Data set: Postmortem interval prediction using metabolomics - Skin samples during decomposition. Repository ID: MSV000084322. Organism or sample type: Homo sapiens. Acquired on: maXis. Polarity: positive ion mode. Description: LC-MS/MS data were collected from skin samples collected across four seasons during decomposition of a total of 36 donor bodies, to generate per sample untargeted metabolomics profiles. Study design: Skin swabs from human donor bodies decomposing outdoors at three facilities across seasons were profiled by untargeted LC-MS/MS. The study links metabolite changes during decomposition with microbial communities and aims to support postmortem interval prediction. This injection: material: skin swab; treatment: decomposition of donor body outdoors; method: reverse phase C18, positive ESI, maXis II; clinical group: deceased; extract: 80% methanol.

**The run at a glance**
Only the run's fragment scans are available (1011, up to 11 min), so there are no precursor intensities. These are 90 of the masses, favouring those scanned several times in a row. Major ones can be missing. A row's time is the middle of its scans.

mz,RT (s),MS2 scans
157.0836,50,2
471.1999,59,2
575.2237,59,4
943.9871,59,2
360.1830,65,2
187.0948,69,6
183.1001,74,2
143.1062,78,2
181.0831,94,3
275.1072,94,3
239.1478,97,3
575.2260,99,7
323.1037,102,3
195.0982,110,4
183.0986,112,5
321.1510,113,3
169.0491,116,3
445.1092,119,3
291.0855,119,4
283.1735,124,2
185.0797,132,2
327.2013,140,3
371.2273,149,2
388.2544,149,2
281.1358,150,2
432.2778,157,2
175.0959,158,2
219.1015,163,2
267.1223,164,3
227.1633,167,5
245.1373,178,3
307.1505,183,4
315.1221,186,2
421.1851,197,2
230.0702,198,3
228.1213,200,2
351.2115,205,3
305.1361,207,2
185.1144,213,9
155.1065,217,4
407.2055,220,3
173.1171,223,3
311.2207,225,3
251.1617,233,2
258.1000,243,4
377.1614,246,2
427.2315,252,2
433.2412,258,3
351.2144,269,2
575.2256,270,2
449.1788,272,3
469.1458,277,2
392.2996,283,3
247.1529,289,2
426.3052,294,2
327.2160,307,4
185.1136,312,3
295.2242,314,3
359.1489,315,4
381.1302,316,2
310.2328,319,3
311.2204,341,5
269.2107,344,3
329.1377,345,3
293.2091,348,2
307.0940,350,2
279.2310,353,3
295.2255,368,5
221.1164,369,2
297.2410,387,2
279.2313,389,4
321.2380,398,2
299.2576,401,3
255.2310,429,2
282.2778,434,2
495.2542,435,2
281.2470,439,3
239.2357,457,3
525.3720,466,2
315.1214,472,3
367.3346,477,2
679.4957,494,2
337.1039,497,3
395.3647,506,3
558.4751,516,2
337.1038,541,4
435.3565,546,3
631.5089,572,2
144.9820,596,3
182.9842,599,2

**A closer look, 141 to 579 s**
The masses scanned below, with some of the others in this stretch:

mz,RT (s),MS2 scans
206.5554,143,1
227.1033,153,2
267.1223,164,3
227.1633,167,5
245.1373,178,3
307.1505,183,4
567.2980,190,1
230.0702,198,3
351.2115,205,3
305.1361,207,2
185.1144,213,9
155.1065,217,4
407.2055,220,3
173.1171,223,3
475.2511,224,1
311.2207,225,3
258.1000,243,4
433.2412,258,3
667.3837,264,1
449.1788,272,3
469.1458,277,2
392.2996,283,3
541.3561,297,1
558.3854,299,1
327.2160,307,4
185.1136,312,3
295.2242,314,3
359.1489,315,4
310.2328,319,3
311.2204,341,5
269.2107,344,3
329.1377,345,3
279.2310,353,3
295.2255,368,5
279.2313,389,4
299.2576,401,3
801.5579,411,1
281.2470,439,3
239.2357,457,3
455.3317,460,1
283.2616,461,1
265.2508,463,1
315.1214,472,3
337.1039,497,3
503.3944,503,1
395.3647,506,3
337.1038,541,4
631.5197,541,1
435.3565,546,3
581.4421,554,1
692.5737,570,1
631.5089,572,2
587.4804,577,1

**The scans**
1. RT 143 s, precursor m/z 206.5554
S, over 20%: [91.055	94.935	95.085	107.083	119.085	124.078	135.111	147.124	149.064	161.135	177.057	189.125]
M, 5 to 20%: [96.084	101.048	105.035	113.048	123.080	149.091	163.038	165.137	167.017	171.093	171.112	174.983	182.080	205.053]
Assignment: No confident formula. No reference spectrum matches.

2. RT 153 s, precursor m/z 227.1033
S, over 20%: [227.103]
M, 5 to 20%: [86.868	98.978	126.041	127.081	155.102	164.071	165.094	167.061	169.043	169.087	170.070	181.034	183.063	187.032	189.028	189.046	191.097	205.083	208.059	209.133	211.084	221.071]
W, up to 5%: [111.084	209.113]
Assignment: Best ion formula, uncertain: C13H16NaO2+. Another ion of the same compound would help confirm this.

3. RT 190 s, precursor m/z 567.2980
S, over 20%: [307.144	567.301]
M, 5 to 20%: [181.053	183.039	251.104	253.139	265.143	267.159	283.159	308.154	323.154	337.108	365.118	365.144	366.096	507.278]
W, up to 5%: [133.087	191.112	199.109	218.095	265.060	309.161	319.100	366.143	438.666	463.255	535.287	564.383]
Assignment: Mass differences fit C2H4O2 to 507.278. No confident formula. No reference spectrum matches.

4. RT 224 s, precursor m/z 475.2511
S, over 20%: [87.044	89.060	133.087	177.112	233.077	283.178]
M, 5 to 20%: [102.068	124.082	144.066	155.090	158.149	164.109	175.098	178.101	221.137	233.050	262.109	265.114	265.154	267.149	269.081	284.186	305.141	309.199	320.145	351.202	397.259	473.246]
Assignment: By mass alone: 89.060 C4H9O2+, 87.044 C4H7O2+. No confident formula. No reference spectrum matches.

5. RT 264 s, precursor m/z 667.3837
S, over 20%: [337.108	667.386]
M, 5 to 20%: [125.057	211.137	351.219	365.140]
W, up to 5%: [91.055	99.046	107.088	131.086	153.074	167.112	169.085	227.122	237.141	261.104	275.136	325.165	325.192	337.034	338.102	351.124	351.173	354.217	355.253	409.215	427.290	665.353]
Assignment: By mass alone: 131.086 C10H11+, 99.046 C5H7O2+. No confident formula. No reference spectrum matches.

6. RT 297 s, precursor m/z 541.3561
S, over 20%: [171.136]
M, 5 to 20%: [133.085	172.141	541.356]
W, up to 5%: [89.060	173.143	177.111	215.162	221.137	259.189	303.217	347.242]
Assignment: Tentatively CCCCCCCC(=O)OCCOCCOCCOCCOCCOCCOCCOCCOCCO (C26H52O11, [M+H]+). Confidence 0.52. Likely class: Fatty Acyls.
Structure candidates for C26H52O11 [M+H]+, most likely first:
  CCCCCCCC(=O)OCCOCCOCCOCCOCCOCCOCCOCCOCCO 52%
  CCCCC(CC)C(=O)OCCOCCOCCOCCOCCOCCOCCOCCOCCO 14%
  other 34%
Assigned peaks:
  m/z 541.356 C26H53O11+ (precursor)
  m/z 171.136 C10H19O2+
  m/z 133.085 C6H13O3+

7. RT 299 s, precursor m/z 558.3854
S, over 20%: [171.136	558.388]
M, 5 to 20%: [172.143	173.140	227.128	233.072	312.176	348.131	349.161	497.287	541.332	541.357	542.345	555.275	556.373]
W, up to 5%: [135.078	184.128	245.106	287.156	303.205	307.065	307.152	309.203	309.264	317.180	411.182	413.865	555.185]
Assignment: Comes out with scan 6, and together they fit one molecule, C26H52O11, as [M+H]+ there and [M+NH4]+ here. The ion is then C26H56NO11+.
Assigned peaks:
  m/z 558.388 C26H56NO11+ (precursor)
  m/z 541.357 C26H53O11+
  m/z 227.128 C12H19O4+
  m/z 171.136 C10H19O2+

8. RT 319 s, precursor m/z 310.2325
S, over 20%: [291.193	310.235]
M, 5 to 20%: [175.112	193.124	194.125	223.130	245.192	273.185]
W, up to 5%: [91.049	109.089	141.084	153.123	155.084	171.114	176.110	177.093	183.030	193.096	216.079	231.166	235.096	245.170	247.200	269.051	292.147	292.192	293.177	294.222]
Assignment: Best ion formula, uncertain: C16H33NNaO3+. Another ion of the same compound would help confirm this.

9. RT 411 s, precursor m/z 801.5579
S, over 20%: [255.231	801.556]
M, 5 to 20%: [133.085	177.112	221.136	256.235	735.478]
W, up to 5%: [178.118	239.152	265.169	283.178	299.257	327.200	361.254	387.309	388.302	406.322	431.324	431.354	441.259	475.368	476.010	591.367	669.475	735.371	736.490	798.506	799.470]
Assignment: Tentatively CCCCCCCCCCCCCC(=O)OCCOCCOCCOCCOCCOCCOCCOCCOCCOCCOCCOCCOCCO or a related isomer (C40H80O15, [M+H]+). A better scan would help confirm this. Confidence 0.66.
Assigned peaks:
  m/z 801.556 C40H81O15+ (precursor)
  m/z 255.231 C16H31O2+
  m/z 221.136 C10H21O5+
  m/z 177.112 C8H17O4+
  m/z 133.085 C6H13O3+

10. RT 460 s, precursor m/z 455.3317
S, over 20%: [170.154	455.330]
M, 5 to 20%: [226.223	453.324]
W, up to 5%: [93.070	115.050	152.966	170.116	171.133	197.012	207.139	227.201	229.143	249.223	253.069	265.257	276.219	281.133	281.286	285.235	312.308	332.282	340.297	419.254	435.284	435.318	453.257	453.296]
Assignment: Best ion formula, uncertain: C24H48NaO6+. Another ion of the same compound would help confirm this.

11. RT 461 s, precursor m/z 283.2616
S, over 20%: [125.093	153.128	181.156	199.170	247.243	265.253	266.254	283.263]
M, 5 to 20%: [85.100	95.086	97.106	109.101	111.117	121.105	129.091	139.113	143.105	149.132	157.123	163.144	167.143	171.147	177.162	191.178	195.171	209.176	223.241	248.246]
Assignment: Likely formula C18H34O2 ([M+H]+, ion C18H35O2+). Confidence 0.81. Likely class: Fatty Acyls.
Assigned peaks:
  m/z 283.263 C18H35O2+ (precursor)
  m/z 265.253 C18H33O+
  m/z 247.243 C18H31+
  m/z 223.241 C16H31+
  m/z 199.170 C12H23O2+
  m/z 167.143 C11H19O+
  m/z 157.123 C9H17O2+
  m/z 153.128 C10H17O+
  m/z 149.132 C11H17+
  m/z 139.113 C9H15O+
  m/z 129.091 C7H13O2+
  m/z 111.117 C8H15+
  m/z 109.101 C8H13+
  m/z 95.086 C7H11+
  m/z 85.100 C6H13+

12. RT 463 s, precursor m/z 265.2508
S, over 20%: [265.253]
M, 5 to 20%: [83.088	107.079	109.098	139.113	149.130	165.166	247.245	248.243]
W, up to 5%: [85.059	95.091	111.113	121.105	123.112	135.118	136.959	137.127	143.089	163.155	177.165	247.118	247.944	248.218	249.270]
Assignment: The ion is C18H33O+.

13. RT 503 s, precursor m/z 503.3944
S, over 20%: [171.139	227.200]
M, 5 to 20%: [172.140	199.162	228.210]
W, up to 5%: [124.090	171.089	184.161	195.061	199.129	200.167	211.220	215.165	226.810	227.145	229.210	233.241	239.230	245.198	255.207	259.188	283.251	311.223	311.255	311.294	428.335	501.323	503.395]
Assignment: Tentatively CCCCCCCCCCCC(=O)OCCOCCOCCOCCOC(=O)CCCCCCC or a related isomer (C28H54O7, [M+H]+). Confidence 0.65.
Assigned peaks:
  m/z 503.395 C28H55O7+ (precursor)
  m/z 311.294 C20H39O2+
  m/z 259.188 C14H27O4+
  m/z 227.200 C14H27O2+
  m/z 227.145 C16H19O+
  m/z 171.139 C10H19O2+

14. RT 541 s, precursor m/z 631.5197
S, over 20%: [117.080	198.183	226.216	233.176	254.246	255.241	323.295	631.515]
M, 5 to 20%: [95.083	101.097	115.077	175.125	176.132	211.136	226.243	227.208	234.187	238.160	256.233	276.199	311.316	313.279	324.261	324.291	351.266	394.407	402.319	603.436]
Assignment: By mass alone: 115.077 C6H11O2+. No confident formula. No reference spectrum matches.

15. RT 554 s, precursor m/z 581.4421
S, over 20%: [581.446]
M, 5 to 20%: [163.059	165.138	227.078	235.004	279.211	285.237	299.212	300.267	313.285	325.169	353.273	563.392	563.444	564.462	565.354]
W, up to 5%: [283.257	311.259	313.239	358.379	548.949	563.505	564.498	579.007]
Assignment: Best ion formula, uncertain: C32H62NaO7+. Another ion of the same compound would help confirm this.

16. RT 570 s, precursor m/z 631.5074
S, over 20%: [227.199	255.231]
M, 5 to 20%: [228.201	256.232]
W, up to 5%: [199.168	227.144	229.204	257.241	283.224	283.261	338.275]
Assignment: Formula candidates: C36H72O6P+ 0.26. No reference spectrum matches.

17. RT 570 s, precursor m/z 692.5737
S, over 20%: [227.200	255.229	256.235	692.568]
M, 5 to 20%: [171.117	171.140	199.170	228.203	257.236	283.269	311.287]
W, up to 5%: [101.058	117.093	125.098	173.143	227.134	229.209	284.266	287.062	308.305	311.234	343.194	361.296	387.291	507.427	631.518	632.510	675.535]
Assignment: Best ion formula, uncertain: C38H78NO9+. A better scan would help confirm this.

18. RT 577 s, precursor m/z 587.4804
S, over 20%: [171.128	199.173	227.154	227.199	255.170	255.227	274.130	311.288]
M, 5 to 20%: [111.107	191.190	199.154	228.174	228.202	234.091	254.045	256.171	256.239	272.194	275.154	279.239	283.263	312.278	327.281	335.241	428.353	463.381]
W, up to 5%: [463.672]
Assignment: Best ion formula, uncertain: C34H67O7+. A better scan would help confirm this. Much of the strong signal is not assigned to this ion.

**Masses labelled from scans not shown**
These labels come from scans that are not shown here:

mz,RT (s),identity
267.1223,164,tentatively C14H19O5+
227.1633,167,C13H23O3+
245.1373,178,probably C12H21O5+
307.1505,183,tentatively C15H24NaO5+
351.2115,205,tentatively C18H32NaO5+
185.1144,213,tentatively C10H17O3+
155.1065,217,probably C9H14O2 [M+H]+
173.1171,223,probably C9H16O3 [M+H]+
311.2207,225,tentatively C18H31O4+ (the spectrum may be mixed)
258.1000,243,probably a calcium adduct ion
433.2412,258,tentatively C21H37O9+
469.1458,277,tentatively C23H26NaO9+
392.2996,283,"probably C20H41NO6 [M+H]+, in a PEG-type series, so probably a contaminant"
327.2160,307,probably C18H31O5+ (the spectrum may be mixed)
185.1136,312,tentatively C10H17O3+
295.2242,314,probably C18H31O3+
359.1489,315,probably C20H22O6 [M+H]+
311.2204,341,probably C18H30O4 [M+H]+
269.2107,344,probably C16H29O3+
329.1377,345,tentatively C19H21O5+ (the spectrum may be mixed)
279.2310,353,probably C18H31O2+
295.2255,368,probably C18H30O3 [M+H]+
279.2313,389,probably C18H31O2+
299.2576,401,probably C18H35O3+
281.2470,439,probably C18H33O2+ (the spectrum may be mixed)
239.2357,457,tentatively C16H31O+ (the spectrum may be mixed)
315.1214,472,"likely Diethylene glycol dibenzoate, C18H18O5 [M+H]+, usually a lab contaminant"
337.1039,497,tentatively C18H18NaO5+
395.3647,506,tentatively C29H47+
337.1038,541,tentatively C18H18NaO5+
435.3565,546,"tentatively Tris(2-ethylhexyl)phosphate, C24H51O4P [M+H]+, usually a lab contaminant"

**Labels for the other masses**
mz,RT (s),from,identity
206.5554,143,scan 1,not assigned
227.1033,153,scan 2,tentatively C13H16NaO2+
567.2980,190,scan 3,not assigned
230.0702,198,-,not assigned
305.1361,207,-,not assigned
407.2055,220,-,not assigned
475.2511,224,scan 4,not assigned
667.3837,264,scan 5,not assigned
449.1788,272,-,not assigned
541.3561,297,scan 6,"tentatively CCCCCCCC(=O)OCCOCCOCCOCCOCCOCCOCCOCCOCCO, C26H52O11 [M+H]+, usually a lab contaminant"
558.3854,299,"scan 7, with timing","probably [M+NH4]+ of the molecule that gives 541.3561 (tentatively CCCCCCCC(=O)OCCOCCOCCOCCOCCOCCOCCOCCOCCO), usually a lab contaminant"
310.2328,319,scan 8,tentatively C16H33NNaO3+
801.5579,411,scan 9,"tentatively CCCCCCCCCCCCCC(=O)OCCOCCOCCOCCOCCOCCOCCOCCOCCOCCOCCOCCOCCO or an isomer, C40H80O15 [M+H]+, usually a lab contaminant"
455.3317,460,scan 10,tentatively C24H48NaO6+
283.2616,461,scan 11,probably C18H34O2 [M+H]+
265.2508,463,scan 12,probably C18H33O+
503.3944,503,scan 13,"tentatively CCCCCCCCCCCC(=O)OCCOCCOCCOCCOC(=O)CCCCCCC or an isomer, C28H54O7 [M+H]+, usually a lab contaminant"
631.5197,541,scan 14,not assigned
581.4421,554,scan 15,tentatively C32H62NaO7+
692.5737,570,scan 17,tentatively C38H78NO9+
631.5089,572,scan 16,not assigned
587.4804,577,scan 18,tentatively C34H67O7+ (the spectrum may be mixed)

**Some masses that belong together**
- At 297 s, 2 masses probably come from one molecule, tentatively CCCCCCCC(=O)OCCOCCOCCOCCOCCOCCOCCOCCOCCO (C26H52O11), usually a lab contaminant: 541.3561 [M+H]+ and 558.3854 [M+NH4]+.